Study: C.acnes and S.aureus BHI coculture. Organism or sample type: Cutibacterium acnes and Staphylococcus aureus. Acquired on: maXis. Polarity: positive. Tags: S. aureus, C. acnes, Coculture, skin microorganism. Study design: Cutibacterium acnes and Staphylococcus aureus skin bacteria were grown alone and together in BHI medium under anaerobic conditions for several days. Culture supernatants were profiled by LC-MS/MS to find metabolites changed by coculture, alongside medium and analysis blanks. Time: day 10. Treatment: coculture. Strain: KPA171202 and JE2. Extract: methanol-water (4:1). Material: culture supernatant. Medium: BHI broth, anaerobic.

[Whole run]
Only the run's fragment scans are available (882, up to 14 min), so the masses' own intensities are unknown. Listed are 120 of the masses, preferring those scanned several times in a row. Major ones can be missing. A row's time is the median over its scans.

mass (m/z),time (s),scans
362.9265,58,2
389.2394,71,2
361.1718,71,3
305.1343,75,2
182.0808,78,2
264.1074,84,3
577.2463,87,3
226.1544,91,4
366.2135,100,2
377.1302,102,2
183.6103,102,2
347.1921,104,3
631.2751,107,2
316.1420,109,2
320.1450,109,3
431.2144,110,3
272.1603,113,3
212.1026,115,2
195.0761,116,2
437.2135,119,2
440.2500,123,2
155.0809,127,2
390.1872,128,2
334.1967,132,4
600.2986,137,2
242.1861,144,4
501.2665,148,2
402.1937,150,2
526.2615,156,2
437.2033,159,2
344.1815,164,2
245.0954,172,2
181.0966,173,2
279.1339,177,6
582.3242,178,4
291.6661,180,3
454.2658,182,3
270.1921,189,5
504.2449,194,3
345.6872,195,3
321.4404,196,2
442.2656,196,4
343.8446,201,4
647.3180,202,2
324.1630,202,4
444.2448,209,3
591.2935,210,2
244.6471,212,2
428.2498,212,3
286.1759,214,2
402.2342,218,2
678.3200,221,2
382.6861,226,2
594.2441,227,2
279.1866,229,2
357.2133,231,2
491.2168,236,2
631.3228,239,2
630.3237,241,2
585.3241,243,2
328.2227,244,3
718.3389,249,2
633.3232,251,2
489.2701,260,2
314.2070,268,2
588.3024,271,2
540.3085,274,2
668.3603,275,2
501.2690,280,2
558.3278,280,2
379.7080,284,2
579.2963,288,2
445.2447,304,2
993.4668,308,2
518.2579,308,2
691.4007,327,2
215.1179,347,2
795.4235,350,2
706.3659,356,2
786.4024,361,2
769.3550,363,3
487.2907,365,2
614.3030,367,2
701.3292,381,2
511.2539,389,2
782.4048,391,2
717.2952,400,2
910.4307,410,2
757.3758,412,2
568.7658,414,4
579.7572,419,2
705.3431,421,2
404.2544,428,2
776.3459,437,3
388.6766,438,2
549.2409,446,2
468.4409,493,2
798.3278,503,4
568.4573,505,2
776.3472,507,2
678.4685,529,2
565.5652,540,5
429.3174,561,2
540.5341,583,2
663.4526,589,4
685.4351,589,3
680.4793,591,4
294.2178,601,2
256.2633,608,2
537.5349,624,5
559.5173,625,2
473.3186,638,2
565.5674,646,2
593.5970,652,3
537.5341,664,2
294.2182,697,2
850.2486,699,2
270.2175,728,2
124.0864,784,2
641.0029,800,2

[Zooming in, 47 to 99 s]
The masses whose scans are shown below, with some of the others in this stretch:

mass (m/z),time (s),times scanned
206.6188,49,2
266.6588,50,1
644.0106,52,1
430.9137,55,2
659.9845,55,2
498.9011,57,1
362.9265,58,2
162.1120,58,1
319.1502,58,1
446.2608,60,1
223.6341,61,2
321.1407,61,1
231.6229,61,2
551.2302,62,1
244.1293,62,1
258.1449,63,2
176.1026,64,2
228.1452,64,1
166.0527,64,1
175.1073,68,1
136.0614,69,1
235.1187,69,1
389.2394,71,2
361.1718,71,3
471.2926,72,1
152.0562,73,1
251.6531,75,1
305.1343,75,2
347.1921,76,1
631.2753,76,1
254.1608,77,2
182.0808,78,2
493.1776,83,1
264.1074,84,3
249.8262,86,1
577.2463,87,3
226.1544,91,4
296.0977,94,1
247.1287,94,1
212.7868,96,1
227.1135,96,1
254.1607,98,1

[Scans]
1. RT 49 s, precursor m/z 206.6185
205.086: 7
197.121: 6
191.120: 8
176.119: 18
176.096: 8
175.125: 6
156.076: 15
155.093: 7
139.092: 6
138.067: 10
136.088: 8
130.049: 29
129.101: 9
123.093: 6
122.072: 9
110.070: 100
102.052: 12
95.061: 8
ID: Formula: undetermined. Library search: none.

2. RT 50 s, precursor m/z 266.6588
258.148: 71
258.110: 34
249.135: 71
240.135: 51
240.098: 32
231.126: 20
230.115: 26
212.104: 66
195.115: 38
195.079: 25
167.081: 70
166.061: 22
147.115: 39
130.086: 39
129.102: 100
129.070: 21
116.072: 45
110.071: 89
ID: Formula: undetermined. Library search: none.

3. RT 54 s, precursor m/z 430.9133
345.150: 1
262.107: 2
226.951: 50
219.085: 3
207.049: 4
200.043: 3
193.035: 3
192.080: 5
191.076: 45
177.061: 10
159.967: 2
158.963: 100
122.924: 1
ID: Likely salt cluster ion.

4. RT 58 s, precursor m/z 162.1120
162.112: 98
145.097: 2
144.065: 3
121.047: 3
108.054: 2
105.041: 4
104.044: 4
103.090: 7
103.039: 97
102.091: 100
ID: Composition C7H16NO3+; not identified further. Likely class: Organonitrogen compounds.
Peak formulas, by exact mass:
102.091 = C5H12NO+ (loss of C2H4O2)
103.039 = C4H7O3+ (loss of C3H9N)
162.112 = precursor

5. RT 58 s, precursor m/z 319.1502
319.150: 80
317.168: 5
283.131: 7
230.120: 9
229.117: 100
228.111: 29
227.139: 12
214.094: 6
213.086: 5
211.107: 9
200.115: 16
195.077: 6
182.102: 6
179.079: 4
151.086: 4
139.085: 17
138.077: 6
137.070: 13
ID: By mass alone: 137.070 C7H9N2O+. Candidate ion formulas, none certain: C13H23N2O7+, score 0.08. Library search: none.

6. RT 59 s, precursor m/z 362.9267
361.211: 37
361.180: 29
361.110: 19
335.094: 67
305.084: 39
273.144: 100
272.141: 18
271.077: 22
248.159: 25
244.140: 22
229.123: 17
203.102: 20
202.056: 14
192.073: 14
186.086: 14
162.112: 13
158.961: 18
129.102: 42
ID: Likely salt cluster ion. A better scan would help confirm this.

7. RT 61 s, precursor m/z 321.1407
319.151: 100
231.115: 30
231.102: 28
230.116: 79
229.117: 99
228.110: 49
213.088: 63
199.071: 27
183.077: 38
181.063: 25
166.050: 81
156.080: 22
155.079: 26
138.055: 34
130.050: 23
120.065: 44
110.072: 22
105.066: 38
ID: By mass alone: 156.080 C11H10N+, 130.050 C5H8NO3+, 120.065 C4H10NO3+. Formula: undetermined. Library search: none.

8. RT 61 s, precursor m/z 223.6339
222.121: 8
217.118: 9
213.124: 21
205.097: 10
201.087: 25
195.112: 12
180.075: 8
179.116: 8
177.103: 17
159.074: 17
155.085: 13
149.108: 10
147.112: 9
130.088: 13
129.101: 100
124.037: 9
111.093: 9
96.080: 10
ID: Formula: undetermined. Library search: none.

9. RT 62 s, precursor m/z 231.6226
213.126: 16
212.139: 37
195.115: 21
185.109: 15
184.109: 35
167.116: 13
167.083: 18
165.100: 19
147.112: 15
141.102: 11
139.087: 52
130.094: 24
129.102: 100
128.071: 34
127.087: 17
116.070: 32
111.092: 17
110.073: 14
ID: Formula: undetermined. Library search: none.

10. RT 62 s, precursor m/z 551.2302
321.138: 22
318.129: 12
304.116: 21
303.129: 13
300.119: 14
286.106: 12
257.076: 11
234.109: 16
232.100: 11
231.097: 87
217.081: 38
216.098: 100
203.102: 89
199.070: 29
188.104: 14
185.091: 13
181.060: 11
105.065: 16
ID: C20H35N6O12+; most likely C20H34N6O12 as [M+H]+. No structure assigned. Likely class: Carboxylic acids and derivatives.
Ranked candidates for C20H34N6O12 [M+H]+:
CC(O)C(N)C(=O)NC(CCC(=O)O)C(=O)NC(CO)C(=O)NC(CCC(N)=O)C(=O)NC(CO)C(=O)O (in silico) (15%)
something else (85%)
Peak formulas, by exact mass:
105.065 = C3H9N2O2+
181.060 = C8H9N2O3+
185.091 = C8H13N2O3+
199.070 = C8H11N2O4+
216.098 = C8H14N3O4+
286.106 = C16H16NO4+
300.119 = C12H18N3O6+
303.129 = C11H19N4O6+
321.138 = C11H21N4O7+

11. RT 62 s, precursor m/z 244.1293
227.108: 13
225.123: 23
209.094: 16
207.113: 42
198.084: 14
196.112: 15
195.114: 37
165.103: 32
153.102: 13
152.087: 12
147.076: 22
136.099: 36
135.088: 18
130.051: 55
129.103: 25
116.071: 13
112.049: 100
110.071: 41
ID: Composition C10H18N3O4+; not identified further. A better scan would help confirm this.

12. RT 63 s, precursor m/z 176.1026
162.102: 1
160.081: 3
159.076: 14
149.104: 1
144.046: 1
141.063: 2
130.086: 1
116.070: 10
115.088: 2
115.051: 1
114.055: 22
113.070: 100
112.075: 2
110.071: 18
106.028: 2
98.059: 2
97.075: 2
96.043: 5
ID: Tentative: Citrulline (C6H13N3O3, [M+H]+), NC(CCCNC(=N)O)C(=O)O, or a close isomer. Belongs to Carboxylic acids and derivatives.
Peak formulas, by exact mass:
96.043 = C5H6NO+
113.070 = C5H9N2O+ (loss of CH5NO2)
114.055 = C5H8NO2+ (loss of CH6N2O)
116.070 = C5H10NO2+ (loss of CH4N2O)
159.076 = C6H11N2O3+ (loss of NH3)

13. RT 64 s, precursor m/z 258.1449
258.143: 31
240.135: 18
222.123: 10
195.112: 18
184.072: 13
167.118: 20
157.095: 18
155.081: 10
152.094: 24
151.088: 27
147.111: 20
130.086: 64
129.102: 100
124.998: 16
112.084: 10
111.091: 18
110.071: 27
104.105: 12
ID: Composition C11H20N3O4+; not identified further. Likely class: Carboxylic acids and derivatives.
Ranked candidates for C11H19N3O4 [M+H]+:
PyroGlu-Lys, NCCCCC(NC(=O)C1CCC(=O)N1)C(=O)O (23%)
something else (77%)
Peak formulas, by exact mass:
110.071 = C5H8N3+
111.091 = C6H11N2+
124.998 = C4HN2O3+
129.102 = C6H13N2O+
130.086 = C6H12NO2+
147.111 = C6H15N2O2+
152.094 = C8H12N2O+•
155.081 = C7H11N2O2+
167.118 = C9H15N2O+ (loss of C2H5NO3)
195.112 = C10H15N2O2+ (loss of CH5NO2)
222.123 = C11H16N3O2+ (loss of 2 H2O)
258.143 = precursor

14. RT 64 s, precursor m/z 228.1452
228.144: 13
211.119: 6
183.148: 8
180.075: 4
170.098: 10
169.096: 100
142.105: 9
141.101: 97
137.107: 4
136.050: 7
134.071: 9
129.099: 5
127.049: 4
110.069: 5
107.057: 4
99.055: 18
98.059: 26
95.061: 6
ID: C9H18N5O2+; most likely C9H17N5O2 as [M+H]+. No structure assigned. Likely class: Carboxylic acids and derivatives.
Ranked candidates for C9H17N5O2 [M+H]+:
CC1NC(=O)C(CCCNC(=N)N)NC1=O (in silico) (15%)
something else (85%)
Peak formulas, by exact mass:
95.061 = C5H7N2+
98.059 = C5H8NO+
99.055 = C4H7N2O+
134.071 = C7H8N3+
136.050 = C6H6N3O+
141.101 = C7H13N2O+ (loss of C2H5N3O)
169.096 = C8H13N2O2+ (loss of CH5N3)
228.144 = precursor

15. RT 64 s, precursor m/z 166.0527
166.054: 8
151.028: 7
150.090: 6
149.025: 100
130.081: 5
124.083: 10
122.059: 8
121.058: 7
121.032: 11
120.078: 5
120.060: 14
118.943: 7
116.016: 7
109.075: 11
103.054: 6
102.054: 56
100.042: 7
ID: [M+H]+ of C5H11NO3S; best candidate, uncertain: Methionine sulfoxide, C[S+]([O-])CCC(N)C(=O)O.
Ranked candidates for C5H11NO3S [M+H]+:
Methionine sulfoxide, C[S+]([O-])CCC(N)C(=O)O (51%)
2-amino-4-methylsulfanyloxybutanoic acid, CSOCCC(N)C(=O)O (3%)
something else (46%)
Peak formulas, by exact mass:
102.054 = C4H8NO2+ (loss of CH4OS)
116.016 = C4H6NOS+
121.032 = C4H9O2S+ (loss of CH3NO)
149.025 = C5H9O3S+ (loss of NH3)
166.054 = precursor

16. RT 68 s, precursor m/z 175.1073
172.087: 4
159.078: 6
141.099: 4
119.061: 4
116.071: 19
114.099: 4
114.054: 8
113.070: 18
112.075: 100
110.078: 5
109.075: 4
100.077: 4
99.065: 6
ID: Best ion formula, uncertain: C7H15N2O3+. A better scan would help confirm this.
Peak formulas, by exact mass:
109.075 = C6H9N2+
112.075 = C6H10NO+ (loss of CH5NO2)
113.070 = C5H9N2O+ (loss of C2H6O2)
114.054 = C5H8NO2+ (loss of C2H7NO)

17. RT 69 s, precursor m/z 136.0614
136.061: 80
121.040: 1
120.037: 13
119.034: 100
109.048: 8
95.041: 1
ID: Composition C5H6N5+; not identified further.
Peak formulas, by exact mass:
119.034 = C5H3N4+ (loss of NH3)
136.061 = precursor

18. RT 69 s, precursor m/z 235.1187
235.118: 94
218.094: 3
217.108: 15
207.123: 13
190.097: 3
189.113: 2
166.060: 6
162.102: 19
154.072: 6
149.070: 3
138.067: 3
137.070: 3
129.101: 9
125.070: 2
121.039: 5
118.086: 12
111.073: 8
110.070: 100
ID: Composition C11H15N4O2+; not identified further. Likely class: Carboxylic acids and derivatives.
Peak formulas, by exact mass:
110.070 = C5H8N3+
118.086 = C5H12NO2+
121.039 = C6H5N2O+
162.102 = C9H12N3+ (loss of C2H3NO2)
166.060 = C7H8N3O2+ (loss of C4H7N)
207.123 = C10H15N4O+ (loss of CO)
217.108 = C11H13N4O+ (loss of H2O)
235.118 = precursor

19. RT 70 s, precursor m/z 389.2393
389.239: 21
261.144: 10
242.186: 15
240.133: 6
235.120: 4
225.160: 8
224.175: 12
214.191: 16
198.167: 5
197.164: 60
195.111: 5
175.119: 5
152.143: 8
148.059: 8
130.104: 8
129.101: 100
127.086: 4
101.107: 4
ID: C17H33N4O6+; most likely C17H32N4O6 as [M+H]+. No structure assigned. Likely class: Polypeptides.
Ranked candidates for C17H32N4O6 [M+H]+:
Lys-Leu-Glu, CC(C)CC(NC(=O)C(N)CCCCN)C(=O)NC(CCC(=O)O)C(=O)O (8%)
Lys-Ile-Glu, CCC(C)C(NC(=O)C(N)CCCCN)C(=O)NC(CCC(=O)O)C(=O)O (6%)
something else (86%)
Peak formulas, by exact mass:
129.101 = C6H13N2O+
152.143 = C10H18N+
175.119 = C6H15N4O2+
197.164 = C11H21N2O+
224.175 = C12H22N3O+
240.133 = C11H18N3O3+
242.186 = C12H24N3O2+
261.144 = C11H21N2O5+
389.239 = precursor

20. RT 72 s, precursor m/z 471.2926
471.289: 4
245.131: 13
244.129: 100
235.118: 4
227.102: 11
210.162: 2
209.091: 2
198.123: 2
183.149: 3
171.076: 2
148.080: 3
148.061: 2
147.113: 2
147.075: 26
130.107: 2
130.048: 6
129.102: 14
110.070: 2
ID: Composition C21H39N6O6+; not identified further.
Peak formulas, by exact mass:
129.102 = C6H13N2O+
130.048 = C5H8NO3+
147.075 = C5H11N2O3+
471.289 = precursor

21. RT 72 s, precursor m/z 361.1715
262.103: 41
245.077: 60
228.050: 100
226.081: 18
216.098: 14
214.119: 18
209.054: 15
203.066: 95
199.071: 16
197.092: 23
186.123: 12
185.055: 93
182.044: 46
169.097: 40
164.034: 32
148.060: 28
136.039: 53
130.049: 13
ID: C14H25N4O7+; most likely C14H24N4O7 as [M+H]+. No structure assigned.
Ranked candidates for C14H24N4O7 [M+H]+:
Val-Asn-Glu, CC(C)C(N)C(=O)NC(CC(N)=O)C(=O)NC(CCC(=O)O)C(=O)O (47%)
something else (53%)
Peak formulas, by exact mass:
130.049 = C5H8NO3+
136.039 = C7H6NO2+
148.060 = C5H10NO4+
164.034 = C8H6NO3+
169.097 = C8H13N2O2+
182.044 = C8H8NO4+
185.055 = C7H9N2O4+
186.123 = C8H16N3O2+
199.071 = C8H11N2O4+
203.066 = C7H11N2O5+
226.081 = C9H12N3O4+
228.050 = C9H10NO6+
245.077 = C9H13N2O6+

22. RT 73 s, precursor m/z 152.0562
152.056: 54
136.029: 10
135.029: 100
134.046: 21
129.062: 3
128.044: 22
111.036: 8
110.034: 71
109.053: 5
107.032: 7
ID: [M+H]+, C5H5N5O, Nc1nc(=O)c2[nH]cnc2[nH]1, guanine [level 2]. Class: Organoheterocyclic compounds > Imidazopyrimidines.
Peak formulas, by exact mass:
110.034 = C4H4N3O+ (loss of CH2N2)
134.046 = C5H4N5+ (loss of H2O)
135.029 = C5H3N4O+ (loss of NH3)
152.056 = precursor

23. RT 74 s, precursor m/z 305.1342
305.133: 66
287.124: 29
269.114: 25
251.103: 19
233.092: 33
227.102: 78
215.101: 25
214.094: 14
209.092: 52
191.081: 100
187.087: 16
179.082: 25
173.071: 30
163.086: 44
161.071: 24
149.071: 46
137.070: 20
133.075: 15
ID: [M+H]+ of C12H20N2O7; probably Deoxyfructosazine, OCC(O)C(O)Cc1cnc(C(O)C(O)C(O)CO)cn1 or a near isomer. Likely class: Diazines.
Ranked candidates for C12H20N2O7 [M+H]+:
Deoxyfructosazine, OCC(O)C(O)Cc1cnc(C(O)C(O)C(O)CO)cn1 (19%)
OCC(O)C(O)Cc1cncc(C(O)C(O)C(O)CO)n1 (12%)
something else (69%)
Peak formulas, by exact mass:
133.075 = C8H9N2+
137.070 = C7H9N2O+
149.071 = C8H9N2O+
161.071 = C9H9N2O+
163.086 = C9H11N2O+
173.071 = C10H9N2O+
191.081 = C10H11N2O2+
214.094 = C9H14N2O4+•
215.101 = C9H15N2O4+ (loss of C3H6O3)
227.102 = C10H15N2O4+ (loss of C2H6O3)
233.092 = C12H13N2O3+
305.133 = precursor

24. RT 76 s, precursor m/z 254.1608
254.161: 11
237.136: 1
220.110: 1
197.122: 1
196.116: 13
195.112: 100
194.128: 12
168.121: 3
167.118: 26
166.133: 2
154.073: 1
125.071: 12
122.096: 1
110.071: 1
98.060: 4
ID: Tentatively Verpacamide A, NC(N)=NCCCC1NC(=O)C2CCCN2C1=O or a related isomer (C11H19N5O2, [M+H]+). Likely class: Carboxylic acids and derivatives.
Peak formulas, by exact mass:
98.060 = C5H8NO+
125.071 = C6H9N2O+
167.118 = C9H15N2O+ (loss of C2H5N3O)
194.128 = C10H16N3O+ (loss of CH4N2O)
195.112 = C10H15N2O2+ (loss of CH5N3)
254.161 = precursor

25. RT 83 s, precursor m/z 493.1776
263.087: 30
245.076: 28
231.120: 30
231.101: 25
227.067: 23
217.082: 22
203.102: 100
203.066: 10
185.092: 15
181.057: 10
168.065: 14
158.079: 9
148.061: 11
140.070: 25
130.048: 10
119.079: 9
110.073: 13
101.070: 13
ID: C18H29N4O12+; most likely C18H28N4O12 as [M+H]+. No structure assigned. A better scan would help confirm this.
Ranked candidates for C18H28N4O12 [M+H]+:
CC(O)C(N)C(=O)NC(CCC(=O)O)C(=O)NC(CC(=O)O)C(=O)NC(CCC(=O)O)C(=O)O (in silico) (10%)
something else (90%)
Peak formulas, by exact mass:
101.070 = C4H9N2O+
140.070 = C7H10NO2+
168.065 = C8H10NO3+
203.066 = C7H11N2O5+
203.102 = C8H15N2O4+
231.101 = C14H15O3+
245.076 = C9H13N2O6+
263.087 = C9H15N2O7+

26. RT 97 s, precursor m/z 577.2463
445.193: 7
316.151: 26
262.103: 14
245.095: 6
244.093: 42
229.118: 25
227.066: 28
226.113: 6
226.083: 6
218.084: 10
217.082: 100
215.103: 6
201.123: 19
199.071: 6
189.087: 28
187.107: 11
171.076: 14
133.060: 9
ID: C22H37N6O12+; most likely C22H36N6O12 as [M+H]+. No structure assigned. Likely class: Carboxylic acids and derivatives.
Ranked candidates for C22H36N6O12 [M+H]+:
CC(C)C(NC(=O)C(CC(=O)O)NC(=O)C(N)C(C)O)C(=O)NC(CCC(=O)O)C(=O)NC(CC(N)=O)C(=O)O (in silico) (13%)
something else (87%)
Peak formulas, by exact mass:
133.060 = C4H9N2O3+
171.076 = C7H11N2O3+
187.107 = C8H15N2O3+
199.071 = C8H11N2O4+
201.123 = C9H17N2O3+
215.103 = C10H11N6+
226.113 = C5H16N5O5+
244.093 = C11H16O6+•
262.103 = C9H16N3O6+

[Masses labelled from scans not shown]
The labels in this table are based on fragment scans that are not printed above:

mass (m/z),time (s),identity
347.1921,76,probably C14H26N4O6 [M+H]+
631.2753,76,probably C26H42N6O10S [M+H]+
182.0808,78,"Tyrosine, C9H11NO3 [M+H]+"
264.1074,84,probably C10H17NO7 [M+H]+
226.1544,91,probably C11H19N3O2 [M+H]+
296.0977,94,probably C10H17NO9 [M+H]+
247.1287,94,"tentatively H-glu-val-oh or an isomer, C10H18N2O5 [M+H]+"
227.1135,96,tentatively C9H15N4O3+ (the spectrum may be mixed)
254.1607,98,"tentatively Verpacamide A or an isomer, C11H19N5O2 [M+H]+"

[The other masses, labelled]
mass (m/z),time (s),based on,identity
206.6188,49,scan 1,unassigned
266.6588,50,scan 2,unassigned
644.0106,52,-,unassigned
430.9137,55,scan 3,probably a salt cluster ion
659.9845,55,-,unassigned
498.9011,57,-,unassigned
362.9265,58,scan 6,probably a salt cluster ion
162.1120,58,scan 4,C7H16NO3+
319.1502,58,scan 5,unassigned
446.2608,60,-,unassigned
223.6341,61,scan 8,unassigned
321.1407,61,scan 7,unassigned
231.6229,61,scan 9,unassigned
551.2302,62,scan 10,probably C20H34N6O12 [M+H]+
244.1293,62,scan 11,probably C10H18N3O4+
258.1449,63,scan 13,C11H20N3O4+
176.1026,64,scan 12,"tentatively Citrulline or an isomer, C6H13N3O3 [M+H]+"
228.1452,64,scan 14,probably C9H17N5O2 [M+H]+
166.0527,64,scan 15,"tentatively Methionine sulfoxide, C5H11NO3S [M+H]+"
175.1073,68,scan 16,tentatively C7H15N2O3+
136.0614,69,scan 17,C5H6N5+
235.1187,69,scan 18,C11H15N4O2+
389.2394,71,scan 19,probably C17H32N4O6 [M+H]+
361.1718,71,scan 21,probably C14H24N4O7 [M+H]+
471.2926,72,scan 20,C21H39N6O6+
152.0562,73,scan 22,"putatively guanine, C5H5N5O [M+H]+"
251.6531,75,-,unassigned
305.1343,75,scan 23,"likely Deoxyfructosazine or an isomer, C12H20N2O7 [M+H]+"
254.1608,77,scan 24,"tentatively Verpacamide A or an isomer, C11H19N5O2 [M+H]+"
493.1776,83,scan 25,probably C18H28N4O12 [M+H]+
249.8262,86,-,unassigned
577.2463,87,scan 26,probably C22H36N6O12 [M+H]+
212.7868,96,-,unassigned